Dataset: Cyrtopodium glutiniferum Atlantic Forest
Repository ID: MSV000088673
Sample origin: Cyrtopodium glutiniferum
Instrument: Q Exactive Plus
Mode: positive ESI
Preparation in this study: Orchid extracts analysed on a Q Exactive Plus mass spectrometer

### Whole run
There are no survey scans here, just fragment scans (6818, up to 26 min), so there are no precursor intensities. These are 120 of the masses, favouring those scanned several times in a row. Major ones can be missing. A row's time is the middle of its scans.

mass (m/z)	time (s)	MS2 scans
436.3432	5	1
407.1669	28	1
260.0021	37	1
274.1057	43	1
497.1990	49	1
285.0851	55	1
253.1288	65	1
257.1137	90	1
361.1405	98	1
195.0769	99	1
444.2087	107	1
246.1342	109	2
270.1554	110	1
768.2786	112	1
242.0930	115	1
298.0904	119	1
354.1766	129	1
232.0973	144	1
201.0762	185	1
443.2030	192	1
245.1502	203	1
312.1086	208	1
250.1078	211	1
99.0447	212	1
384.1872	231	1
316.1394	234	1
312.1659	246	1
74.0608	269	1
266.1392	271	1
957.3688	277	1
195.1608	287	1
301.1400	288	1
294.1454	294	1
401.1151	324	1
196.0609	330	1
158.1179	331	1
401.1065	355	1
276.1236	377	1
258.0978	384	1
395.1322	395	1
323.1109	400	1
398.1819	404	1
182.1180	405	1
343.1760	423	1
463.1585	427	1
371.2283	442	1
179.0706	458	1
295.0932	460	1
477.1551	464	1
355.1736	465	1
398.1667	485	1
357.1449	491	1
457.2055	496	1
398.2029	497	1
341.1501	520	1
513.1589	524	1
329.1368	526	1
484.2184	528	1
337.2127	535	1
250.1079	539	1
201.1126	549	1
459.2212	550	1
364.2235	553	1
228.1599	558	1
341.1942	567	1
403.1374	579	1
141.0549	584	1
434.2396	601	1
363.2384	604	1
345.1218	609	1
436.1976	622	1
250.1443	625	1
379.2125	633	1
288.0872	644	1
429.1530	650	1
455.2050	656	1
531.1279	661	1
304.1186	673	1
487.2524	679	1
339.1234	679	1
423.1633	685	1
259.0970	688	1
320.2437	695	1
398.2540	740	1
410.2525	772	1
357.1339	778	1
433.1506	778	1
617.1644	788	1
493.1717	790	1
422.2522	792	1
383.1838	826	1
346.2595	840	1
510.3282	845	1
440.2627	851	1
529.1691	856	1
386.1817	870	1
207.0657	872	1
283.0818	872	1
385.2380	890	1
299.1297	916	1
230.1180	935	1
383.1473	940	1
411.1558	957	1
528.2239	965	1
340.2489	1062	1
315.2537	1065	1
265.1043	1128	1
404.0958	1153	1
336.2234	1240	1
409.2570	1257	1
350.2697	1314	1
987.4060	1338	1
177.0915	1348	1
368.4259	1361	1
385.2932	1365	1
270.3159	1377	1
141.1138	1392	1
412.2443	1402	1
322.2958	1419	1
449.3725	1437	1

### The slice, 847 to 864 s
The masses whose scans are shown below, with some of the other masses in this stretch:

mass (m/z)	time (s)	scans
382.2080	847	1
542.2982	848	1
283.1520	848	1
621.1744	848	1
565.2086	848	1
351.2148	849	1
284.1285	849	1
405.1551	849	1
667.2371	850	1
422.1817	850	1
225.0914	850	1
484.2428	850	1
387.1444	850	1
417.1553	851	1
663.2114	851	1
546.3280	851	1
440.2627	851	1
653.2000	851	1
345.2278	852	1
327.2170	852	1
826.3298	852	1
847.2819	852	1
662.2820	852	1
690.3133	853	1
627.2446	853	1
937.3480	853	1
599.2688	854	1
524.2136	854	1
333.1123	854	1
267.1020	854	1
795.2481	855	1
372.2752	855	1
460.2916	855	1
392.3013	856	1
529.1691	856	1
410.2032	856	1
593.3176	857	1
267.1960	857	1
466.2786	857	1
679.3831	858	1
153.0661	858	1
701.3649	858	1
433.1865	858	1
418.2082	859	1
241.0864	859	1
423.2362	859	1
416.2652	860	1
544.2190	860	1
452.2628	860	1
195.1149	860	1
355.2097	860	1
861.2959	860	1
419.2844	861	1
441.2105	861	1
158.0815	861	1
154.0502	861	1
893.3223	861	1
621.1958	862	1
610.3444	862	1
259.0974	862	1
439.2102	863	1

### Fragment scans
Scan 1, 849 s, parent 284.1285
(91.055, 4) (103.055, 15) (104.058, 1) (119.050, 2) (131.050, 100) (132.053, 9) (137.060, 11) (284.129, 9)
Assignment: Composition C17H18NO3+; not identified further. (p = 1.00). Likely class: Cinnamic acids and derivatives.
Peak assignments:
  103.055 C8H7+
  131.050 C9H7O+
  137.060 C8H9O2+
  284.129 C17H18NO3+ (precursor)

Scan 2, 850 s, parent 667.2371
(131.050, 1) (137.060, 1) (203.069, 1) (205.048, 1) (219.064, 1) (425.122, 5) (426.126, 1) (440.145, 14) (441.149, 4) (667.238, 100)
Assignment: [M+Na]+ of C33H40O13; a weak lead is COc1cc(C(O)C(CO)Oc2c(OC)cc(C3OCC4C(c5cc(OC)c(O)c(OC)c5)OCC34)cc2OC)cc(OC)c1O or something close to it. (p = 0.52). Likely class: Furanoid lignans.
Peak assignments:
  131.050 C9H7O+
  137.060 C8H9O2+
  203.069 C10H12NaO3+
  205.048 C9H10NaO4+
  219.064 C10H12NaO4+
  425.122 C21H22NaO8+
  440.145 C22H25NaO8+•
  667.238 C33H40NaO13+ (precursor)
Candidates for C33H40O13 [M+Na]+, with the chance of each:
  0.18 COc1cc(C(O)C(CO)Oc2c(OC)cc(C3OCC4C(c5cc(OC)c(O)c(OC)c5)OCC34)cc2OC)cc(OC)c1O
  0.13 COc1cc(C2OCC3C(c4cc(OC)c(OC(CO)C(O)c5ccc(OC)c(O)c5OC)c(OC)c4)OCC23)cc(OC)c1O
  0.69 not listed

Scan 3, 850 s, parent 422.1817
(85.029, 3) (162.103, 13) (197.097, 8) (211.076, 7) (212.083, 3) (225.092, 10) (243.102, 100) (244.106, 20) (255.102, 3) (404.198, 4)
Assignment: Likely formula C21H24O8 ([M+NH4]+, ion C21H28NO8+). (p = 0.99).
Peak assignments:
  197.097 C14H13O+
  211.076 C14H11O2+
  225.092 C15H13O2+
  243.102 C15H15O3+

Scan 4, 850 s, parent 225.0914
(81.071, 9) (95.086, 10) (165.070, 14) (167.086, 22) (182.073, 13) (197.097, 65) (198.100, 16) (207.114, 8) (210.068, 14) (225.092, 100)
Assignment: Composition C15H13O2+; not identified further. (p = 0.92).
Peak assignments:
  165.070 C13H9+
  167.086 C13H11+
  182.073 C13H10O+•
  197.097 C14H13O+
  210.068 C14H10O2+•
  225.092 C15H13O2+ (precursor)

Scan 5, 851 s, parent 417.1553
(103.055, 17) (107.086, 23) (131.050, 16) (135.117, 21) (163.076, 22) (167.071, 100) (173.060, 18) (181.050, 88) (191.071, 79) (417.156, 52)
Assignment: Composition C22H25O8+; not identified further. (p = 0.93).
Peak assignments:
  103.055 C8H7+
  107.086 C8H11+
  131.050 C9H7O+
  135.117 C10H15+
  163.076 C10H11O2+
  167.071 C9H11O3+
  173.060 C11H9O2+
  181.050 C9H9O4+
  191.071 C11H11O3+
  417.156 C22H25O8+ (precursor)

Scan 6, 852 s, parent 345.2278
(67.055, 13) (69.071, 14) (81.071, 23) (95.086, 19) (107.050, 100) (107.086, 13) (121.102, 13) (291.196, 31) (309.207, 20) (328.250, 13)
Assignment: Likely formula C18H32O6 ([M+H]+, ion C18H33O6+). (p = 0.77).
Peak assignments:
  67.055 C5H7+
  69.071 C5H9+
  81.071 C6H9+
  95.086 C7H11+
  107.050 C7H7O+
  107.086 C8H11+
  121.102 C9H13+
  291.196 C18H27O3+
  309.207 C18H29O4+

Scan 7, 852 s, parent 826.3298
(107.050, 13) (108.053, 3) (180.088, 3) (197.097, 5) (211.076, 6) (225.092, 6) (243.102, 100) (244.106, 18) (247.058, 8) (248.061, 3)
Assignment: Comes out with scan 3, and together they fit one molecule, C21H24O8, as [M+NH4]+ there and [2M+NH4]+ here. So this ion is probably C42H52NO16+.
Peak assignments:
  107.050 C7H7O+
  197.097 C14H13O+
  211.076 C14H11O2+
  225.092 C15H13O2+
  243.102 C15H15O3+

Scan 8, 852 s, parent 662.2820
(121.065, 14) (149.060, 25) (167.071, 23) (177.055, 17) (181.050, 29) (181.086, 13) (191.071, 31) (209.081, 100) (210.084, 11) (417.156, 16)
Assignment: Elutes with scan 2, and the two masses fit one molecule, C33H40O13, as [M+Na]+ there and [M+NH4]+ here. That would make the ion C33H44NO13+.
Peak assignments:
  121.065 C8H9O+
  149.060 C9H9O2+
  167.071 C9H11O3+
  177.055 C10H9O3+
  181.050 C9H9O4+
  181.086 C10H13O3+
  191.071 C11H11O3+
  209.081 C11H13O4+
  417.156 C22H25O8+

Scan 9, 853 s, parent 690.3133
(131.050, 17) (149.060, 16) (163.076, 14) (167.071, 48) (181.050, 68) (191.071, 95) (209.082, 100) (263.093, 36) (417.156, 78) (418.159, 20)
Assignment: Likely formula C35H44O13 ([M+NH4]+, ion C35H48NO13+). (p = 0.99).
Peak assignments:
  131.050 C9H7O+
  149.060 C9H9O2+
  163.076 C10H11O2+
  167.071 C9H11O3+
  181.050 C9H9O4+
  191.071 C11H11O3+
  209.082 C11H13O4+
  263.093 C14H15O5+
  417.156 C22H25O8+

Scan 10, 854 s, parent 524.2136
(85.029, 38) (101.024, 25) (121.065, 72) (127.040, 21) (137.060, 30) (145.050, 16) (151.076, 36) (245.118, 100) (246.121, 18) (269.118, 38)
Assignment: Likely formula C25H30O11 ([M+NH4]+, ion C25H34NO11+). (p = 0.99).
Peak assignments:
  85.029 C4H5O2+
  101.024 C4H5O3+
  121.065 C8H9O+
  127.040 C6H7O3+
  137.060 C8H9O2+
  145.050 C6H9O4+
  151.076 C9H11O2+
  245.118 C15H17O3+
  269.118 C17H17O3+
Candidates for C25H30O11 [M+NH4]+, with the chance of each:
  0.14 COC(=O)CC(=O)OCC1OC(Oc2cc(CCc3cccc(O)c3)cc(OC)c2)C(O)C(O)C1O (in silico)
  0.86 not listed

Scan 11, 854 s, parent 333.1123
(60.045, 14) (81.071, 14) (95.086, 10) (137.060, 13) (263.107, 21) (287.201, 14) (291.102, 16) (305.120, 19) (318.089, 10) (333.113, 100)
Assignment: Reads as metal adduct ion. (p = 0.54)

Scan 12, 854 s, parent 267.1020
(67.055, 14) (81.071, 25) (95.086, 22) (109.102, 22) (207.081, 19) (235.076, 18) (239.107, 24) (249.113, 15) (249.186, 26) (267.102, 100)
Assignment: Composition C17H15O3+; not identified further. (p = 1.00).
Peak assignments:
  67.055 C5H7+
  81.071 C6H9+
  207.081 C15H11O+
  235.076 C16H11O2+
  239.107 C16H15O2+
  267.102 C17H15O3+ (precursor)

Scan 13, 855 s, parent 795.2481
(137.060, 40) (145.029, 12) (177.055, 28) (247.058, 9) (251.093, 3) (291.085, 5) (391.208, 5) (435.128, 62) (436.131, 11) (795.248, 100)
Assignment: Likely formula C38H44O17 ([M+Na]+, ion C38H44NaO17+). (p = 0.92).
Peak assignments:
  137.060 C8H9O2+
  145.029 C9H5O2+
  177.055 C10H9O3+
  247.058 C11H12NaO5+
  251.093 C13H15O5+
  291.085 C13H16NaO6+
  391.208 C29H27O+
  435.128 C19H24NaO10+
  795.248 C38H44NaO17+ (precursor)

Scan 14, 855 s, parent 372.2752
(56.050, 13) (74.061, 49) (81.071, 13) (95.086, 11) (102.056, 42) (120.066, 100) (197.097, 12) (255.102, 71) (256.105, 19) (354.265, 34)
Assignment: Likely formula C20H37NO5 ([M+H]+, ion C20H38NO5+). (p = 0.94). Likely class: Carboxylic acids and derivatives.
Peak assignments:
  56.050 C3H6N+
  74.061 C3H8NO+
  81.071 C6H9+
  95.086 C7H11+
  102.056 C4H8NO2+
  120.066 C4H10NO3+
  197.097 C14H13O+
  354.265 C20H36NO4+

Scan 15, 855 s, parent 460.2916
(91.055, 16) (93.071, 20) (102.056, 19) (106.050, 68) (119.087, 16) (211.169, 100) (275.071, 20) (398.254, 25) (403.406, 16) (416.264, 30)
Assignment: Small ions: 119.087 C9H11+, 106.050 C3H8NO3+, 102.056 C4H8NO2+, 93.071 C7H9+, 91.055 C7H7+. Possible markers: 91.055 (benzyl or tropylium).

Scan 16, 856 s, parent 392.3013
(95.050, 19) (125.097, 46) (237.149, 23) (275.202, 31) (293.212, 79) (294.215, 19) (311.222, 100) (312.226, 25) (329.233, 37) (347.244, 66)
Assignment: Tentative composition C20H42NO6+. (p = 0.59).
Peak assignments:
  95.050 C6H7O+
  125.097 C8H13O+
  275.202 C18H27O2+
  293.212 C18H29O3+
  311.222 C18H31O4+
  347.244 C18H35O6+

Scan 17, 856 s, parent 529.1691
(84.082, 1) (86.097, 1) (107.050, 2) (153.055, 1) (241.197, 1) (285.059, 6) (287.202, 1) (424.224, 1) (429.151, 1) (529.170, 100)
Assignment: Appears at about the same time as scan 10, and the two masses fit one molecule, C25H30O11, as [M+NH4]+ there and [M+Na]+ here. From this scan alone: Small ions: 153.055 C8H9O3+, 107.050 C7H7O+, 86.097 C5H12N+, 84.082 C5H10N+.

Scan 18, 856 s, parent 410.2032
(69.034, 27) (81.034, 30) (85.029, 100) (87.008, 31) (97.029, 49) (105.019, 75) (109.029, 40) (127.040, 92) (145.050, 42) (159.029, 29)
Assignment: Likely formula C17H28O10 ([M+NH4]+, ion C17H32NO10+). (p = 0.90).
Peak assignments:
  69.034 C4H5O+
  81.034 C5H5O+
  85.029 C4H5O2+
  87.008 C3H3O3+
  97.029 C5H5O2+
  105.019 C3H5O4+
  109.029 C6H5O2+
  127.040 C6H7O3+
  145.050 C6H9O4+
  159.029 C6H7O5+
Candidates for C17H28O10 [M+NH4]+, with the chance of each:
  0.19 CCCCCCCC(=O)OC1OC(COC(=O)CC(=O)O)C(O)C(O)C1O (in silico)
  0.81 not listed

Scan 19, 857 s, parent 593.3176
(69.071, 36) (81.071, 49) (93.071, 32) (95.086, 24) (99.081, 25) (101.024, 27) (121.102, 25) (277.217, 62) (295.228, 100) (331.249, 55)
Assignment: Tentative composition C28H49O13+. (p = 0.65).
Peak assignments:
  69.071 C5H9+
  81.071 C6H9+
  93.071 C7H9+
  95.086 C7H11+
  99.081 C6H11O+
  101.024 C4H5O3+
  121.102 C9H13+
  277.217 C18H29O2+
  295.228 C18H31O3+
  331.249 C18H35O5+

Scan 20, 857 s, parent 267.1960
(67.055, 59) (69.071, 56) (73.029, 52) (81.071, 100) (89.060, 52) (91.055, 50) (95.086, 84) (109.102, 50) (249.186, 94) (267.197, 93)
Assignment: Composition C16H27O3+; not identified further. (p = 1.00).
Peak assignments:
  67.055 C5H7+
  69.071 C5H9+
  73.029 C3H5O2+
  81.071 C6H9+
  91.055 C7H7+
  95.086 C7H11+
  109.102 C8H13+
  249.186 C16H25O2+
  267.197 C16H27O3+ (precursor)

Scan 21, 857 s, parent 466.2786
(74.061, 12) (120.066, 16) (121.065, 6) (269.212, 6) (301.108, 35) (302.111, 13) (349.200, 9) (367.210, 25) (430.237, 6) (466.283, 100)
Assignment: Small ions: 121.065 C8H9O+, 120.066 C4H10NO3+.

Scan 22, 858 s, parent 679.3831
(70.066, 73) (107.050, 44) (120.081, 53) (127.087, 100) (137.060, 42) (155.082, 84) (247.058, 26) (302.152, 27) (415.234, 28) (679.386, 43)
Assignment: Small ions: 155.082 C7H11N2O2+, 127.087 C6H11N2O+, 120.081 C8H10N+, 107.050 C7H7O+, 70.066 C4H8N+. Possible markers: 120.081 (phenylalanine immonium), 70.066 (proline immonium).

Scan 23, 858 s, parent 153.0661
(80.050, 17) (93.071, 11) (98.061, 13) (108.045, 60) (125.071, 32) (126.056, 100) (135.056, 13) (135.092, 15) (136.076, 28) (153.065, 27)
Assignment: Composition C7H9N2O2+; not identified further. (p = 0.99).
Peak assignments:
  80.050 C5H6N+
  98.061 C5H8NO+
  108.045 C6H6NO+
  125.071 C6H9N2O+
  126.056 C6H8NO2+
  135.056 C7H7N2O+
  153.065 C7H9N2O2+ (precursor)

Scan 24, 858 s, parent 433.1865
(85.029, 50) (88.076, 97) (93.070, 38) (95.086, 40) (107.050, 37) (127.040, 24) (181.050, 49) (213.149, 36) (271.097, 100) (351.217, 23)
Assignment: Likely formula C23H28O8 ([M+H]+, ion C23H29O8+). (p = 0.76).
Peak assignments:
  85.029 C4H5O2+
  93.070 C7H9+
  95.086 C7H11+
  107.050 C7H7O+
  127.040 C6H7O3+
  181.050 C9H9O4+
  213.149 C12H21O3+

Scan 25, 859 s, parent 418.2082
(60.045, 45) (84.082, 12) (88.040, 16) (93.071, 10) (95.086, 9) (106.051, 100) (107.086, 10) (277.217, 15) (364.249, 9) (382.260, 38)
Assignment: Likely formula C19H31NO9 ([M+H]+, ion C19H32NO9+). (p = 0.77).
Peak assignments:
  60.045 C2H6NO+
  84.082 C5H10N+
  88.040 C3H6NO2+
  93.071 C7H9+
  95.086 C7H11+
  106.051 C3H8NO3+
  107.086 C8H11+
  277.217 C18H29O2+

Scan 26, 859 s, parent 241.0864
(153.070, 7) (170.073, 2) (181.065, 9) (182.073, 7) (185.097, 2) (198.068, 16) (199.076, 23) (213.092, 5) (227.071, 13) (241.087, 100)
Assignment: Composition C15H13O3+; not identified further. (p = 1.00).
Peak assignments:
  153.070 C12H9+
  181.065 C13H9O+
  182.073 C13H10O+•
  185.097 C13H13O+
  198.068 C13H10O2+•
  199.076 C13H11O2+
  213.092 C14H13O2+
  227.071 C14H11O3+
  241.087 C15H13O3+ (precursor)
Candidates for C15H14O4 [M+H-H2O]+, with the chance of each:
  0.29 Isorhapontigenin, COc1cc(C=Cc2cc(O)cc(O)c2)ccc1O
  0.11 Rhapontigenin, COc1ccc(C=Cc2cc(O)cc(O)c2)cc1O
  0.07 COC1=CC(=O)CC12CCc1cccc(O)c1C2=O
  0.04 COC1=CC(=O)CC2C=Cc3cccc(O)c3C12O
  0.03 Plicatol C, COc1cc(O)cc2c1-c1c(O)cccc1C(O)C2
  0.46 not listed

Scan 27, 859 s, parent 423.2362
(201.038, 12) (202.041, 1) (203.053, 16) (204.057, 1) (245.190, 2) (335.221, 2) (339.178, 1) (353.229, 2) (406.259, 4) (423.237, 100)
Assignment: Likely formula C21H36O7 ([M+Na]+, ion C21H36NaO7+). (p = 0.96).
Peak assignments:
  201.038 C6H10NaO6+
  203.053 C6H12NaO6+
  335.221 C18H32NaO4+
  423.237 C21H36NaO7+ (precursor)

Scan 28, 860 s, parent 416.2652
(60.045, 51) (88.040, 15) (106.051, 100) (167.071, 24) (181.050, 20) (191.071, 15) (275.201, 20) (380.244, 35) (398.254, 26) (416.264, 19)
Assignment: Likely formula C21H37NO7 ([M+H]+, ion C21H38NO7+). (p = 0.88).
Peak assignments:
  60.045 C2H6NO+
  88.040 C3H6NO2+
  106.051 C3H8NO3+
  167.071 C9H11O3+
  181.050 C9H9O4+
  191.071 C11H11O3+
  275.201 C18H27O2+
  416.264 C21H38NO7+ (precursor)

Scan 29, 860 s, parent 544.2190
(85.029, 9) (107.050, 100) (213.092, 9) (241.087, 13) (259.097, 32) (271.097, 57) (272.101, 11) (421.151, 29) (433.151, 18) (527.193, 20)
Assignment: Likely formula C28H30O10 ([M+NH4]+, ion C28H34NO10+). (p = 1.00).
Peak assignments:
  85.029 C4H5O2+
  107.050 C7H7O+
  213.092 C14H13O2+
  241.087 C15H13O3+
  259.097 C15H15O4+
  271.097 C16H15O4+
  421.151 C21H25O9+
  433.151 C22H25O9+
  527.193 C28H31O10+

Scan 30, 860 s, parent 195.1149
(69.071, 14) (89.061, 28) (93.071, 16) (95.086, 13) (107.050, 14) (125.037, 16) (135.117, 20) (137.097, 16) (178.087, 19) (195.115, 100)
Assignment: Tentative composition C8H20O3P+. The call may need more than this one scan.

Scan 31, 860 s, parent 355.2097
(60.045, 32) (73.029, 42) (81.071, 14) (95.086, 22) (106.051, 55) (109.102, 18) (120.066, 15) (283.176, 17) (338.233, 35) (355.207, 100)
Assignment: Small ions: 120.066 C4H10NO3+, 109.102 C8H13+, 106.051 C3H8NO3+, 95.086 C7H11+, 81.071 C6H9+.

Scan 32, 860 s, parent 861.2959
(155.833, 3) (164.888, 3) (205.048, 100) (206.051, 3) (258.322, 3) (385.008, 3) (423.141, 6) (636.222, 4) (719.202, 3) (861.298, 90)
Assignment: Tentative composition C43H50NaO17+. (p = 0.65).
Peak assignments:
  205.048 C9H10NaO4+
  423.141 C31H19O2+
  861.298 C43H50NaO17+ (precursor)
Candidates for C43H50O17 [M+Na]+, with the chance of each:
  0.13 COc1cc(C(O)C(CO)Oc2c(OC)cc(C(O)C(CO)Oc3c(OC)cc(C4Oc5c(OC)cc(C=CC=O)cc5C4CO)cc3OC)cc2OC)cc(OC)c1O (in silico)
  0.87 not listed

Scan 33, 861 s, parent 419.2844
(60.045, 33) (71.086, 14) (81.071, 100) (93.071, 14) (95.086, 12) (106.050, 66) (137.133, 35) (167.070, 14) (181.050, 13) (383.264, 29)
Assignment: Likely formula C21H39NO7 ([M+H]+, ion C21H40NO7+). What was isolated is the M+1 isotope of that ion. (p = 0.90)

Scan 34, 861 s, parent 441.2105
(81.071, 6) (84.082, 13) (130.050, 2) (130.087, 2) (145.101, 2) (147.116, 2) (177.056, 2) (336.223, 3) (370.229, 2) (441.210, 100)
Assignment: Small ions: 130.087 C6H12NO2+, 84.082 C5H10N+, 81.071 C6H9+. Possible markers: 84.082 (lysine or pipecolate immonium).

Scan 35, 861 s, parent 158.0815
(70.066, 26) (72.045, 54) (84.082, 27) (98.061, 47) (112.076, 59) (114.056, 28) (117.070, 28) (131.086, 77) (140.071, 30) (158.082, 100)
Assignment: Likely formula C7H11NO3 ([M+H]+, ion C7H12NO3+). (p = 0.75).
Peak assignments:
  70.066 C4H8N+
  72.045 C3H6NO+
  84.082 C5H10N+
  98.061 C5H8NO+
  112.076 C6H10NO+
  114.056 C5H8NO2+
  140.071 C7H10NO2+
  158.082 C7H12NO3+ (precursor)

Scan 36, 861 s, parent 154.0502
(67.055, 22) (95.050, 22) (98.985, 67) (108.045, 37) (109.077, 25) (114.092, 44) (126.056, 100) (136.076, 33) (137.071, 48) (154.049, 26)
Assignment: Likely formula C7H7NO3 ([M+H]+, ion C7H8NO3+). Much of the strong signal is not assigned to this ion.

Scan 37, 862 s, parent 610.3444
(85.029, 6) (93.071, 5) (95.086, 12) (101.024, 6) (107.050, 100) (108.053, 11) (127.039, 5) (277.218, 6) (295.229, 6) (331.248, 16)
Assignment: Tentative composition C28H52NO13+. (p = 0.66).
Peak assignments:
  85.029 C4H5O2+
  93.071 C7H9+
  95.086 C7H11+
  101.024 C4H5O3+
  107.050 C7H7O+
  127.039 C6H7O3+
  277.218 C18H29O2+
  295.229 C18H31O3+

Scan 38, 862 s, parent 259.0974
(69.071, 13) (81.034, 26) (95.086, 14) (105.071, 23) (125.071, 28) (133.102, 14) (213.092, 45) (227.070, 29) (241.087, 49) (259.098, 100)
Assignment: Tentative composition C15H15O4+. (p = 0.84).
Peak assignments:
  69.071 C5H9+
  81.034 C5H5O+
  95.086 C7H11+
  105.071 C8H9+
  213.092 C14H13O2+
  241.087 C15H13O3+
  259.098 C15H15O4+ (precursor)

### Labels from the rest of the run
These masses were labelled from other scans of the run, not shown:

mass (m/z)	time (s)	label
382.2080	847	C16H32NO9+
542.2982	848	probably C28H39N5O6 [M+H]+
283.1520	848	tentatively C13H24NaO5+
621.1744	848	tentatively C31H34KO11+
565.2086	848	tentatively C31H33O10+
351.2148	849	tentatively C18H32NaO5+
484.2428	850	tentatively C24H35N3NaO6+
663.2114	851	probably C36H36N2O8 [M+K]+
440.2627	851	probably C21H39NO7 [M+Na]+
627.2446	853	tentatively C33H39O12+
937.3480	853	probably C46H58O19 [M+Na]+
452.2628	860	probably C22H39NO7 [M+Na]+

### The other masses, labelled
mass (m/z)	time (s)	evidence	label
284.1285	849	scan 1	C17H18NO3+
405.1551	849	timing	probably [M+H]+ of the molecule that gives 422.1817 (C21H24O8)
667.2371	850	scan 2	tentatively COc1cc(C(O)C(CO)Oc2c(OC)cc(C3OCC4C(c5cc(OC)c(O)c(OC)c5)OCC34)cc2OC)cc(OC)c1O or an isomer, C33H40O13 [M+Na]+
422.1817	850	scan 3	probably C21H24O8 [M+NH4]+
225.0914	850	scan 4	C15H13O2+
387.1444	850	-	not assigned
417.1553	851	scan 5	C22H25O8+
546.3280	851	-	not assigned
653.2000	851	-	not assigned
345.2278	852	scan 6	probably C18H32O6 [M+H]+
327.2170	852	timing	probably [M+H-H2O]+ of the molecule that gives 345.2278 (C18H32O6)
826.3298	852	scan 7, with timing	probably [2M+NH4]+ of the molecule that gives 422.1817 (C21H24O8)
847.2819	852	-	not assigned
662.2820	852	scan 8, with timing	probably [M+NH4]+ of the molecule that gives 667.2371 (C33H40O13)
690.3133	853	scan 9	probably C35H44O13 [M+NH4]+
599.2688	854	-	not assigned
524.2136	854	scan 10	probably C25H30O11 [M+NH4]+
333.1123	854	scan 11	probably a metal adduct ion
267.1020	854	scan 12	C17H15O3+
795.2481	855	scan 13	probably C38H44O17 [M+Na]+
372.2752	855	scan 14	probably C20H37NO5 [M+H]+
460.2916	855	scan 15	not assigned
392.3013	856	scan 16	tentatively C20H42NO6+
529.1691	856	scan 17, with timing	probably [M+Na]+ of the molecule that gives 524.2136 (C25H30O11)
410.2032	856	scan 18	probably C17H28O10 [M+NH4]+
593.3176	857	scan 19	tentatively C28H49O13+
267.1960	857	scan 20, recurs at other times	C16H27O3+ (perhaps background, or a peak's tail)
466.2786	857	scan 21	not assigned
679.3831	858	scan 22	not assigned
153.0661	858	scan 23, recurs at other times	C7H9N2O2+ (perhaps background, or a peak's tail)
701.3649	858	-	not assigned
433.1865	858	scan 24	probably C23H28O8 [M+H]+
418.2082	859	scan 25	probably C19H31NO9 [M+H]+
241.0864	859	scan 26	C15H13O3+
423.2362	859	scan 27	probably C21H36O7 [M+Na]+
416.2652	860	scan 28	probably C21H37NO7 [M+H]+
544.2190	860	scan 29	probably C28H30O10 [M+NH4]+
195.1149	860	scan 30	tentatively C8H20O3P+
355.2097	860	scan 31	not assigned
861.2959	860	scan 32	tentatively C43H50NaO17+
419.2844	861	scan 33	perhaps an isotope peak of C21H40NO7+
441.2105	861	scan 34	not assigned
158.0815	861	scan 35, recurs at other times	probably C7H11NO3 [M+H]+ (perhaps background, or a peak's tail)
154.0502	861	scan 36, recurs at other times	probably C7H7NO3 [M+H]+ (the spectrum may be mixed) (perhaps background, or a peak's tail)
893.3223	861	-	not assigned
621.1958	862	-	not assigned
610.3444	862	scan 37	tentatively C28H52NO13+
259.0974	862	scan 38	tentatively C15H15O4+
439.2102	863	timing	probably [M+K]+ of the molecule that gives 423.2362 (C21H36O7)

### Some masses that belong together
- At 850 s, 2 masses probably come from one molecule, tentatively COc1cc(C(O)C(CO)Oc2c(OC)cc(C3OCC4C(c5cc(OC)c(O)c(OC)c5)OCC34)cc2OC)cc(OC)c1O or an isomer (C33H40O13): 667.2371 [M+Na]+ and 662.2820 [M+NH4]+.
- At 850 s, 3 masses probably come from one molecule, C21H24O8: 422.1817 [M+NH4]+, 405.1551 [M+H]+ and 826.3298 [2M+NH4]+.
- At 852 s, 2 masses probably come from one molecule, C18H32O6: 345.2278 [M+H]+ and 327.2170 [M+H-H2O]+.
- At 854 s, 2 masses probably come from one molecule, C25H30O11: 524.2136 [M+NH4]+ and 529.1691 [M+Na]+.
- At 859 s, 2 masses probably come from one molecule, C21H36O7: 423.2362 [M+Na]+ and 439.2102 [M+K]+.